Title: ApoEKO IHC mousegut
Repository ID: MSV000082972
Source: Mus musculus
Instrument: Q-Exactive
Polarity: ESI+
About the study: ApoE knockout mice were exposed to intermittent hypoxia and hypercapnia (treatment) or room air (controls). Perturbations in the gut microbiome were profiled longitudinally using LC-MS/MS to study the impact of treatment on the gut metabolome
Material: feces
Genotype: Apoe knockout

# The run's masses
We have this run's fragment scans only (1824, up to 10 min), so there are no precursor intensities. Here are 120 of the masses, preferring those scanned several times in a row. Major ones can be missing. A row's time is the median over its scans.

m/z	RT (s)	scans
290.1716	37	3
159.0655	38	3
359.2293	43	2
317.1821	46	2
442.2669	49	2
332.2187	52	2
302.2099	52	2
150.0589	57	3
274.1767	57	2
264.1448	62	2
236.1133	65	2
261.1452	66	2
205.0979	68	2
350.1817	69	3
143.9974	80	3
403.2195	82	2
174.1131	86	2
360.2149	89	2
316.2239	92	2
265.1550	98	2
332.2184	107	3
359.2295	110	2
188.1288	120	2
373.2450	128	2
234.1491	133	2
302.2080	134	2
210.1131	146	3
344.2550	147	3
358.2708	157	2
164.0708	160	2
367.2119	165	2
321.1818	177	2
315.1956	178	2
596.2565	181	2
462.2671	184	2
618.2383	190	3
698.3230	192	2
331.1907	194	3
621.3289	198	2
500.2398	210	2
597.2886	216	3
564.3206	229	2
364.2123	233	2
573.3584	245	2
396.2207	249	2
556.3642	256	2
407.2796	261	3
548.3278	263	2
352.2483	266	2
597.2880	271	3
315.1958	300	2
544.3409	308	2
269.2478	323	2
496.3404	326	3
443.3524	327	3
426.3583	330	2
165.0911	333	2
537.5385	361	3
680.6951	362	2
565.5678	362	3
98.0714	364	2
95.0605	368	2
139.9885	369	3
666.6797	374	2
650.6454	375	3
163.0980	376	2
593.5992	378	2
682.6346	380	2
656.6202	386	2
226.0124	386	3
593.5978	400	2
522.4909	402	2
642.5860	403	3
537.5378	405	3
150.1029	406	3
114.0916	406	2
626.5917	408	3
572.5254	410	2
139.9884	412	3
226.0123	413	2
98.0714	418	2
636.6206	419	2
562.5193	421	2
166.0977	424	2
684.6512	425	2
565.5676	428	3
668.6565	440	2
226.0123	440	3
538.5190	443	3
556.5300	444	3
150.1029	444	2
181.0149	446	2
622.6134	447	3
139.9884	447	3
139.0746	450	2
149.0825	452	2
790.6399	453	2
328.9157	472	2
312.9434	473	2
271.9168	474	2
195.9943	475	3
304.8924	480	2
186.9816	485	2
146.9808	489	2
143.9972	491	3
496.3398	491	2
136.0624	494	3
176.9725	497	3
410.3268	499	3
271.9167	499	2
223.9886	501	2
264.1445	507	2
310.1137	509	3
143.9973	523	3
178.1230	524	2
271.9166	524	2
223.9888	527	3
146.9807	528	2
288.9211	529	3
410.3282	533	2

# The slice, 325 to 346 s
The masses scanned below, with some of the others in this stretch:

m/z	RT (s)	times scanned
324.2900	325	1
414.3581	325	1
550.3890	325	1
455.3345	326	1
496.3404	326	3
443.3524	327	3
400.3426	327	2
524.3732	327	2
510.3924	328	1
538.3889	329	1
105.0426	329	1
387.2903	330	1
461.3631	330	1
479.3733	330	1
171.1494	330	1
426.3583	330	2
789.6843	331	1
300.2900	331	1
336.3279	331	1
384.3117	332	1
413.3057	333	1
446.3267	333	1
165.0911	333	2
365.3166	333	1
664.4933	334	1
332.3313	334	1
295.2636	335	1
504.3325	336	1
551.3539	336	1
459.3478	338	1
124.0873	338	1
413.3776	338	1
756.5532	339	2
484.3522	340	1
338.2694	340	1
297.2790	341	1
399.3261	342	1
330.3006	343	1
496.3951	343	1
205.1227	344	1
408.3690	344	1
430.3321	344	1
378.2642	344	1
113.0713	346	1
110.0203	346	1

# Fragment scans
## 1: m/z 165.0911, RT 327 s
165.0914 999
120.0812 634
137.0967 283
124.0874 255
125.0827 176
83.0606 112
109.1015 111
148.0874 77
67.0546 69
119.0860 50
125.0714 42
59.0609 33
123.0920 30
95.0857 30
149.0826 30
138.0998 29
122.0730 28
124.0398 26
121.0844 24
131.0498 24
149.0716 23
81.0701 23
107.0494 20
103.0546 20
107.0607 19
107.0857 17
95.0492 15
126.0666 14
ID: Losses from the precursor: CO to 137.0967. Fragments with one fitting formula: 137.0967 C9H13O+, 125.0714 C6H9N2O+, 120.0812 C8H10N+, 119.0860 C9H11+, 109.1015 C8H13+, 67.0546 C5H7+, 59.0609 C2H7N2+. Commonly read as 120.0812 (phenylalanine immonium), though other structures fit.

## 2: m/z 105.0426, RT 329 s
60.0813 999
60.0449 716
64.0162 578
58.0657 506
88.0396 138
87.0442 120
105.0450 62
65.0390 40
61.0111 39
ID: Composition C4H6N2Na+; not identified further. Another ion of the same compound would help confirm this.

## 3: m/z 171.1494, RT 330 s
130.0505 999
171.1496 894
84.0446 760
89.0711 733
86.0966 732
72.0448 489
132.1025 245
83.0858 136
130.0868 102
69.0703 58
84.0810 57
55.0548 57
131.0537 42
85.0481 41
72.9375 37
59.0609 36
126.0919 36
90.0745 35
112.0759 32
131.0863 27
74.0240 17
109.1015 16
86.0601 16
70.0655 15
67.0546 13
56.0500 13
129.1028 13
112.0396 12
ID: Ion formula probably C9H19N2O+.
Fragment ions: 171.1496 C9H19N2O+ (precursor) | 89.0711 C3H9N2O+ | 86.0966 C5H12N+ | 84.0810 C5H10N+ | 84.0446 C4H6NO+ | 83.0858 C6H11+ | 72.0448 C3H6NO+ | 69.0703 C5H9+ | 55.0548 C4H7+

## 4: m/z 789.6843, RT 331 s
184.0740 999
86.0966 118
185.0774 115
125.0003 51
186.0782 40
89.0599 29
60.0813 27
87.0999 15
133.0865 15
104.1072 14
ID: SM 40:0;O2, C45H93N2O6P, [M+H]+; sphingomyelin by its class-specific fragments.
Fragment ions: 184.0740 C5H15NO4P+ | 125.0003 C2H6O4P+ | 86.0966 C5H12N+

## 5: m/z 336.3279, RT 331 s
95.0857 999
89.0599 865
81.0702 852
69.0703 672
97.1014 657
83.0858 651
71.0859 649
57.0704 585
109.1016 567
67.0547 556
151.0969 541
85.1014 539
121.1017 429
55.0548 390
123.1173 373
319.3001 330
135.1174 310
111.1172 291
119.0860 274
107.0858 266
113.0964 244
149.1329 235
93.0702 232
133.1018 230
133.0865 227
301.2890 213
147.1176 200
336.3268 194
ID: Ion formula probably C22H42NO+.
Fragment ions: 336.3268 C22H42NO+ (precursor) | 319.3001 C22H39O+ | 301.2890 C22H37+ | 149.1329 C11H17+ | 147.1176 C11H15+ | 135.1174 C10H15+ | 133.1018 C10H13+ | 123.1173 C9H15+ | 121.1017 C9H13+ | 119.0860 C9H11+ | 113.0964 C7H13O+ | 111.1172 C8H15+ | 109.1016 C8H13+ | 107.0858 C8H11+ | 97.1014 C7H13+ | 95.0857 C7H11+ | 93.0702 C7H9+ | 85.1014 C6H13+ | 83.0858 C6H11+ | 81.0702 C6H9+ | 71.0859 C5H11+ | 69.0703 C5H9+ | 67.0547 C5H7+ | 57.0704 C4H9+ | 55.0548 C4H7+

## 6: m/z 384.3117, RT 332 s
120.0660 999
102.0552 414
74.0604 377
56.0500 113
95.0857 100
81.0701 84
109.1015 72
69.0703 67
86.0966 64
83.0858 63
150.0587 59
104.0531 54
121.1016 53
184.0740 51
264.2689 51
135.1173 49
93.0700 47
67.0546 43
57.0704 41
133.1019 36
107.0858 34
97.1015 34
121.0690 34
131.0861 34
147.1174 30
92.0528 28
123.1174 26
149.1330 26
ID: Composition C22H42NO4+; not identified further. Likely class: Carboxylic acids and derivatives.
Fragment ions: 264.2689 C18H34N+ | 135.1173 C10H15+ | 121.1016 C9H13+ | 120.0660 C4H10NO3+ | 109.1015 C8H13+ | 102.0552 C4H8NO2+ | 95.0857 C7H11+ | 93.0700 C7H9+ | 86.0966 C5H12N+ | 83.0858 C6H11+ | 81.0701 C6H9+ | 74.0604 C3H8NO+ | 69.0703 C5H9+ | 67.0546 C5H7+ | 57.0704 C4H9+ | 56.0500 C3H6N+

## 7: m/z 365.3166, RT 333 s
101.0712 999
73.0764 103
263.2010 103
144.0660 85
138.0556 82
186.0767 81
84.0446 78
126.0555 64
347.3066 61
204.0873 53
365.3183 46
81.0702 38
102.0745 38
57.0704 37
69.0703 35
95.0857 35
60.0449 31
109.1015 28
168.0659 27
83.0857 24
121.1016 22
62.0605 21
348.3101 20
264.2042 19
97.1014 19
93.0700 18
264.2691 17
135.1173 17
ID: Likely formula C22H40N2O2 ([M+H]+, ion C22H41N2O2+).
Fragment ions: 365.3183 C22H41N2O2+ (precursor) | 347.3066 C22H39N2O+ | 263.2010 C17H27O2+ | 138.0556 C7H8NO2+ | 126.0555 C6H8NO2+ | 101.0712 C4H9N2O+ | 84.0446 C4H6NO+ | 73.0764 C3H9N2+
Ranked candidates for C22H40N2O2 [M+H]+: CCCCCCCCC=CCCCCCCCC(=O)NC1CCNC1=O (in silico) 0.20 | none of these 0.80

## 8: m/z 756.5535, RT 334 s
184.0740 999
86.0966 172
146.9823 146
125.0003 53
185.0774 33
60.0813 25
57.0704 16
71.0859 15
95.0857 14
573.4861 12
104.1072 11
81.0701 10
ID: Lipid PC 34:3 (C42H78NO8P, [M+H]+); chains and positions are not fixed.
Fragment ions: 184.0740 C5H15NO4P+ | 125.0003 C2H6O4P+ | 86.0966 C5H12N+

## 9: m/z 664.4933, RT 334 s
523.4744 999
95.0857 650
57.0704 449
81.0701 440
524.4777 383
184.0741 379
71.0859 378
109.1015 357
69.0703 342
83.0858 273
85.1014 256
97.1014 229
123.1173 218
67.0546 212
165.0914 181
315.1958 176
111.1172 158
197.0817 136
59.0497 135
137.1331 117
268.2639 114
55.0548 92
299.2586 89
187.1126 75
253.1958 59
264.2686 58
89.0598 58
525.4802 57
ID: Composition C35H71NO8P+; not identified further.
Fragment ions: 523.4744 C33H63O4+ | 315.1958 C20H27O3+ | 299.2586 C18H35O3+ | 268.2639 C17H34NO+ | 264.2686 C18H34N+ | 253.1958 C19H25+ | 197.0817 C10H13O4+ | 187.1126 C13H15O+ | 184.0741 C5H15NO4P+ | 165.0914 C10H13O2+ | 137.1331 C10H17+ | 123.1173 C9H15+ | 111.1172 C8H15+ | 109.1015 C8H13+ | 97.1014 C7H13+ | 95.0857 C7H11+ | 85.1014 C6H13+ | 83.0858 C6H11+ | 81.0701 C6H9+ | 71.0859 C5H11+ | 69.0703 C5H9+ | 67.0546 C5H7+ | 59.0497 C3H7O+ | 57.0704 C4H9+ | 55.0548 C4H7+

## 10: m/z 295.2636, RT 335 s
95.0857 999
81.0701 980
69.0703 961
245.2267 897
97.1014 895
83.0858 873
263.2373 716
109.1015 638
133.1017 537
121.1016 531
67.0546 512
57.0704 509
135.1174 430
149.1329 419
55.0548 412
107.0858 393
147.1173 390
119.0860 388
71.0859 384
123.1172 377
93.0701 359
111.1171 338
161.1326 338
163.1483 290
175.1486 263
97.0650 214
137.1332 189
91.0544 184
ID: A weak lead: FA 18:1;O methyl ester, C19H36O3, [M+H-H2O]+.
Fragment ions: 263.2373 C18H31O+ | 245.2267 C18H29+ | 163.1483 C12H19+ | 161.1326 C12H17+ | 149.1329 C11H17+ | 147.1173 C11H15+ | 137.1332 C10H17+ | 135.1174 C10H15+ | 133.1017 C10H13+ | 123.1172 C9H15+ | 121.1016 C9H13+ | 119.0860 C9H11+ | 111.1171 C8H15+ | 109.1015 C8H13+ | 107.0858 C8H11+ | 97.1014 C7H13+ | 97.0650 C6H9O+ | 95.0857 C7H11+ | 93.0701 C7H9+ | 91.0544 C7H7+ | 83.0858 C6H11+ | 81.0701 C6H9+ | 71.0859 C5H11+ | 69.0703 C5H9+ | 67.0546 C5H7+ | 57.0704 C4H9+ | 55.0548 C4H7+

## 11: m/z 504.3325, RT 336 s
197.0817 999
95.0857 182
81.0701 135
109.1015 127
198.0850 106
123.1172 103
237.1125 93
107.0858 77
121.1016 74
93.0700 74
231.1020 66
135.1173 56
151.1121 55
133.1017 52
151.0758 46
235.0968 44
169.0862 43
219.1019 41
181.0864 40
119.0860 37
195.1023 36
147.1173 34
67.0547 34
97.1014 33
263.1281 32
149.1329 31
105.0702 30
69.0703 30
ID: Likely formula C29H42O6 ([M+NH4]+, ion C29H46NO6+).
Fragment ions: 237.1125 C13H17O4+ | 235.0968 C13H15O4+ | 231.1020 C14H15O3+ | 219.1019 C13H15O3+ | 197.0817 C10H13O4+ | 169.0862 C9H13O3+ | 151.1121 C10H15O+ | 151.0758 C9H11O2+ | 135.1173 C10H15+ | 133.1017 C10H13+ | 123.1172 C9H15+ | 121.1016 C9H13+ | 109.1015 C8H13+ | 107.0858 C8H11+ | 95.0857 C7H11+ | 93.0700 C7H9+ | 81.0701 C6H9+

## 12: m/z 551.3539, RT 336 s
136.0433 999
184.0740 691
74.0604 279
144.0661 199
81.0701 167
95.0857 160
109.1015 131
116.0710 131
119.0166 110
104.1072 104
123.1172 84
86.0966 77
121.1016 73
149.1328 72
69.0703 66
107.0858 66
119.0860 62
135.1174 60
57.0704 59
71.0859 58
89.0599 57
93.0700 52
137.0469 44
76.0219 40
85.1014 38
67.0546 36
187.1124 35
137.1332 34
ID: Fragments with one fitting formula: 149.1328 C11H17+, 144.0661 C6H10NO3+, 135.1174 C10H15+, 123.1172 C9H15+, 121.1016 C9H13+, 119.0860 C9H11+, 116.0710 C5H10NO2+, 109.1015 C8H13+, 107.0858 C8H11+, 104.1072 C5H14NO+, 95.0857 C7H11+, 93.0700 C7H9+, 89.0599 C4H9O2+, 86.0966 C5H12N+, 81.0701 C6H9+, 74.0604 C3H8NO+, 71.0859 C5H11+, 69.0703 C5H9+, 57.0704 C4H9+.

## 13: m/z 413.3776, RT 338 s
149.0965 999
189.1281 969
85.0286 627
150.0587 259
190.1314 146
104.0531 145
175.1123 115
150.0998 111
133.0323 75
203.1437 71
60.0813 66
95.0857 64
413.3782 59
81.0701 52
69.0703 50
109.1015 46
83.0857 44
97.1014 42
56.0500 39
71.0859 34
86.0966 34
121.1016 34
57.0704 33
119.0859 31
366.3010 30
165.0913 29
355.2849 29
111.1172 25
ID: Ion formula probably C29H49O+.
Fragment ions: 413.3782 C29H49O+ (precursor) | 203.1437 C14H19O+ | 189.1281 C13H17O+ | 175.1123 C12H15O+ | 149.0965 C10H13O+ | 109.1015 C8H13+ | 97.1014 C7H13+ | 95.0857 C7H11+ | 83.0857 C6H11+ | 81.0701 C6H9+ | 69.0703 C5H9+

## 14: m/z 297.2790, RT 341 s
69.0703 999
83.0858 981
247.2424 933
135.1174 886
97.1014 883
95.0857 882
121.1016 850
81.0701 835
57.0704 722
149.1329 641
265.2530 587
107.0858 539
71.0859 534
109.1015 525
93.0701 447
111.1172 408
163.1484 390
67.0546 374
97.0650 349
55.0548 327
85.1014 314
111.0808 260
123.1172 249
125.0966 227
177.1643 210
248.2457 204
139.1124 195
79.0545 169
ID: A weak lead: FA 18:1 methyl ester, C19H36O2, [M+H]+.
Fragment ions: 265.2530 C18H33O+ | 247.2424 C18H31+ | 163.1484 C12H19+ | 149.1329 C11H17+ | 139.1124 C9H15O+ | 135.1174 C10H15+ | 125.0966 C8H13O+ | 123.1172 C9H15+ | 121.1016 C9H13+ | 111.1172 C8H15+ | 111.0808 C7H11O+ | 109.1015 C8H13+ | 107.0858 C8H11+ | 97.1014 C7H13+ | 97.0650 C6H9O+ | 95.0857 C7H11+ | 93.0701 C7H9+ | 85.1014 C6H13+ | 83.0858 C6H11+ | 81.0701 C6H9+ | 79.0545 C6H7+ | 71.0859 C5H11+ | 69.0703 C5H9+ | 67.0546 C5H7+ | 57.0704 C4H9+ | 55.0548 C4H7+

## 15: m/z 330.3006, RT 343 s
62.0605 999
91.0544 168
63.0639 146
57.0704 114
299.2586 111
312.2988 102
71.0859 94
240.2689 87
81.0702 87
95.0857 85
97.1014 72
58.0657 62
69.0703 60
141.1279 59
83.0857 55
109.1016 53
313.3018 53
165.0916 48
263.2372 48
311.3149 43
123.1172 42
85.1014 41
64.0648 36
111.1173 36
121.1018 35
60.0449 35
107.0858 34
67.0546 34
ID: Composition C19H40NO3+; not identified further.
Fragment ions: 299.2586 C18H35O3+ | 263.2372 C18H31O+ | 240.2689 C16H34N+ | 141.1279 C9H17O+ | 123.1172 C9H15+ | 109.1016 C8H13+ | 97.1014 C7H13+ | 95.0857 C7H11+ | 91.0544 C7H7+ | 85.1014 C6H13+ | 83.0857 C6H11+ | 81.0702 C6H9+ | 71.0859 C5H11+ | 69.0703 C5H9+ | 62.0605 C2H8NO+ | 58.0657 C3H8N+ | 57.0704 C4H9+

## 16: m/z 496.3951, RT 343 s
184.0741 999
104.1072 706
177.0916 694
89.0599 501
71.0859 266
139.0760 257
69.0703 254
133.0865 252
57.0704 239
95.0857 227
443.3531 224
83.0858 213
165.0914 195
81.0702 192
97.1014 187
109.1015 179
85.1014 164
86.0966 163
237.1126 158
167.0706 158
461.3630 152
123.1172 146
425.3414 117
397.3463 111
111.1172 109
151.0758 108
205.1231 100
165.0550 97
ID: Fragments with one fitting formula: 133.0865 C6H13O3+, 123.1172 C9H15+, 111.1172 C8H15+, 109.1015 C8H13+, 104.1072 C5H14NO+, 97.1014 C7H13+, 95.0857 C7H11+, 89.0599 C4H9O2+, 86.0966 C5H12N+, 85.1014 C6H13+, 83.0858 C6H11+, 81.0702 C6H9+, 71.0859 C5H11+, 69.0703 C5H9+, 57.0704 C4H9+. Commonly read as 133.0865 (polyethylene glycol unit), 104.1072 (choline), 89.0599 (polyethylene glycol unit), though other structures fit.

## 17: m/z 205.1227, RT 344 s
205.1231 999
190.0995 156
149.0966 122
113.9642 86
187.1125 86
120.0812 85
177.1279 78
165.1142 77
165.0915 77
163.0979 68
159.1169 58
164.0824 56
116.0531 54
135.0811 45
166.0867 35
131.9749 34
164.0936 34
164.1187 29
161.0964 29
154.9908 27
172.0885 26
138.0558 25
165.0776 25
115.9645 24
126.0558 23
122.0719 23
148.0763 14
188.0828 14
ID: Losses from the precursor: H2O to 187.1125, CO to 177.1279, CH2O2 to 159.1169. Fragments with one fitting formula: 164.1187 C9H14N3+, 159.1169 C12H15+, 149.0966 C10H13O+, 135.0811 C9H11O+.

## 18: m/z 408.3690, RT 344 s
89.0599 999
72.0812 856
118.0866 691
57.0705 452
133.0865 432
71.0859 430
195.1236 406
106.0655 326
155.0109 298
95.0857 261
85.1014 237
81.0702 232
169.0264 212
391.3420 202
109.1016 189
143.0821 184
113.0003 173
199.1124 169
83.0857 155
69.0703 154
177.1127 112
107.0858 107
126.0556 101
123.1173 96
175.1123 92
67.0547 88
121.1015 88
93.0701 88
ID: Ion formula probably C22H50NO5+.
Fragment ions: 391.3420 C22H47O5+ | 195.1236 C8H19O5+ | 123.1173 C9H15+ | 121.1015 C9H13+ | 109.1016 C8H13+ | 107.0858 C8H11+ | 95.0857 C7H11+ | 93.0701 C7H9+ | 85.1014 C6H13+ | 83.0857 C6H11+ | 81.0702 C6H9+ | 71.0859 C5H11+ | 69.0703 C5H9+ | 67.0547 C5H7+ | 57.0705 C4H9+

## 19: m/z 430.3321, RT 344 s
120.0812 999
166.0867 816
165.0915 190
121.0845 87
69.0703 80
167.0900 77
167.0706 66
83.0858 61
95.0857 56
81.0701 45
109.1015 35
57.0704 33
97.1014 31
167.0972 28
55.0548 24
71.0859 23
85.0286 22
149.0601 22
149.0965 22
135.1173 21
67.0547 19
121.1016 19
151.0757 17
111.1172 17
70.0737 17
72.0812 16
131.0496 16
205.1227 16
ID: A weak lead: FA 18:1 amide of phenylalanine, C27H43NO3, [M+H]+.
Fragment ions: 167.0706 C9H11O3+ | 166.0867 C9H12NO2+ | 165.0915 C10H13O2+ | 120.0812 C8H10N+ | 95.0857 C7H11+ | 83.0858 C6H11+ | 81.0701 C6H9+ | 69.0703 C5H9+

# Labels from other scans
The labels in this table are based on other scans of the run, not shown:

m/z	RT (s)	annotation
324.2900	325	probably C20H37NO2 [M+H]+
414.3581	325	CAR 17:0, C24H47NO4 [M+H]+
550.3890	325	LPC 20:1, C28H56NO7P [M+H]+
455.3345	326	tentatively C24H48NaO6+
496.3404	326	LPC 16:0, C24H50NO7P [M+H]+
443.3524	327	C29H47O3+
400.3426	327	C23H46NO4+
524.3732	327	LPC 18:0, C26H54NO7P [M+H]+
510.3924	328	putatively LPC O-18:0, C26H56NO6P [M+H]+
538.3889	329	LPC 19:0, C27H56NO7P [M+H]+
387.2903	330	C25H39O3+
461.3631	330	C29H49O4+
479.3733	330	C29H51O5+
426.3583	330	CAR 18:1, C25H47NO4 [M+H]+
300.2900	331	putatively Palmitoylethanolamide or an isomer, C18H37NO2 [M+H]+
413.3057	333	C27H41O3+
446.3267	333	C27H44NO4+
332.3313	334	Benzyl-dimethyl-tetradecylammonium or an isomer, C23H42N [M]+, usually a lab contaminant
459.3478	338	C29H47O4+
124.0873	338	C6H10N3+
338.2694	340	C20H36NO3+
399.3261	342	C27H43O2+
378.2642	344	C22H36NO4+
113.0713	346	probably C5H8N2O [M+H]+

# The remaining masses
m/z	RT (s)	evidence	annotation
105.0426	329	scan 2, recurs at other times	probably C4H6N2Na+ (perhaps background, or a peak's tail)
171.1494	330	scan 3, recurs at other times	tentatively C9H19N2O+ (perhaps background, or a peak's tail)
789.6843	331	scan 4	SM 40:0;O2, C45H93N2O6P [M+H]+
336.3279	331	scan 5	tentatively C22H42NO+
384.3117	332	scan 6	C22H42NO4+
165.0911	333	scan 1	no label
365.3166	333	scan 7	probably C22H40N2O2 [M+H]+
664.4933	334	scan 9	C35H71NO8P+
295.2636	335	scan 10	tentatively FA 18:1;O methyl ester, C19H36O3 [M+H-H2O]+
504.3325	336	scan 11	probably C29H42O6 [M+NH4]+
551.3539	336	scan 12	no label
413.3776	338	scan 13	tentatively C29H49O+
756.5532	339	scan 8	PC 34:3, C42H78NO8P [M+H]+
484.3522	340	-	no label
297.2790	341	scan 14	tentatively FA 18:1 methyl ester, C19H36O2 [M+H]+
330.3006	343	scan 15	C19H40NO3+
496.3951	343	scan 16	no label
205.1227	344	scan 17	no label
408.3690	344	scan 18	tentatively C22H50NO5+
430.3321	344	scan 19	tentatively FA 18:1 amide of phenylalanine, C27H43NO3 [M+H]+
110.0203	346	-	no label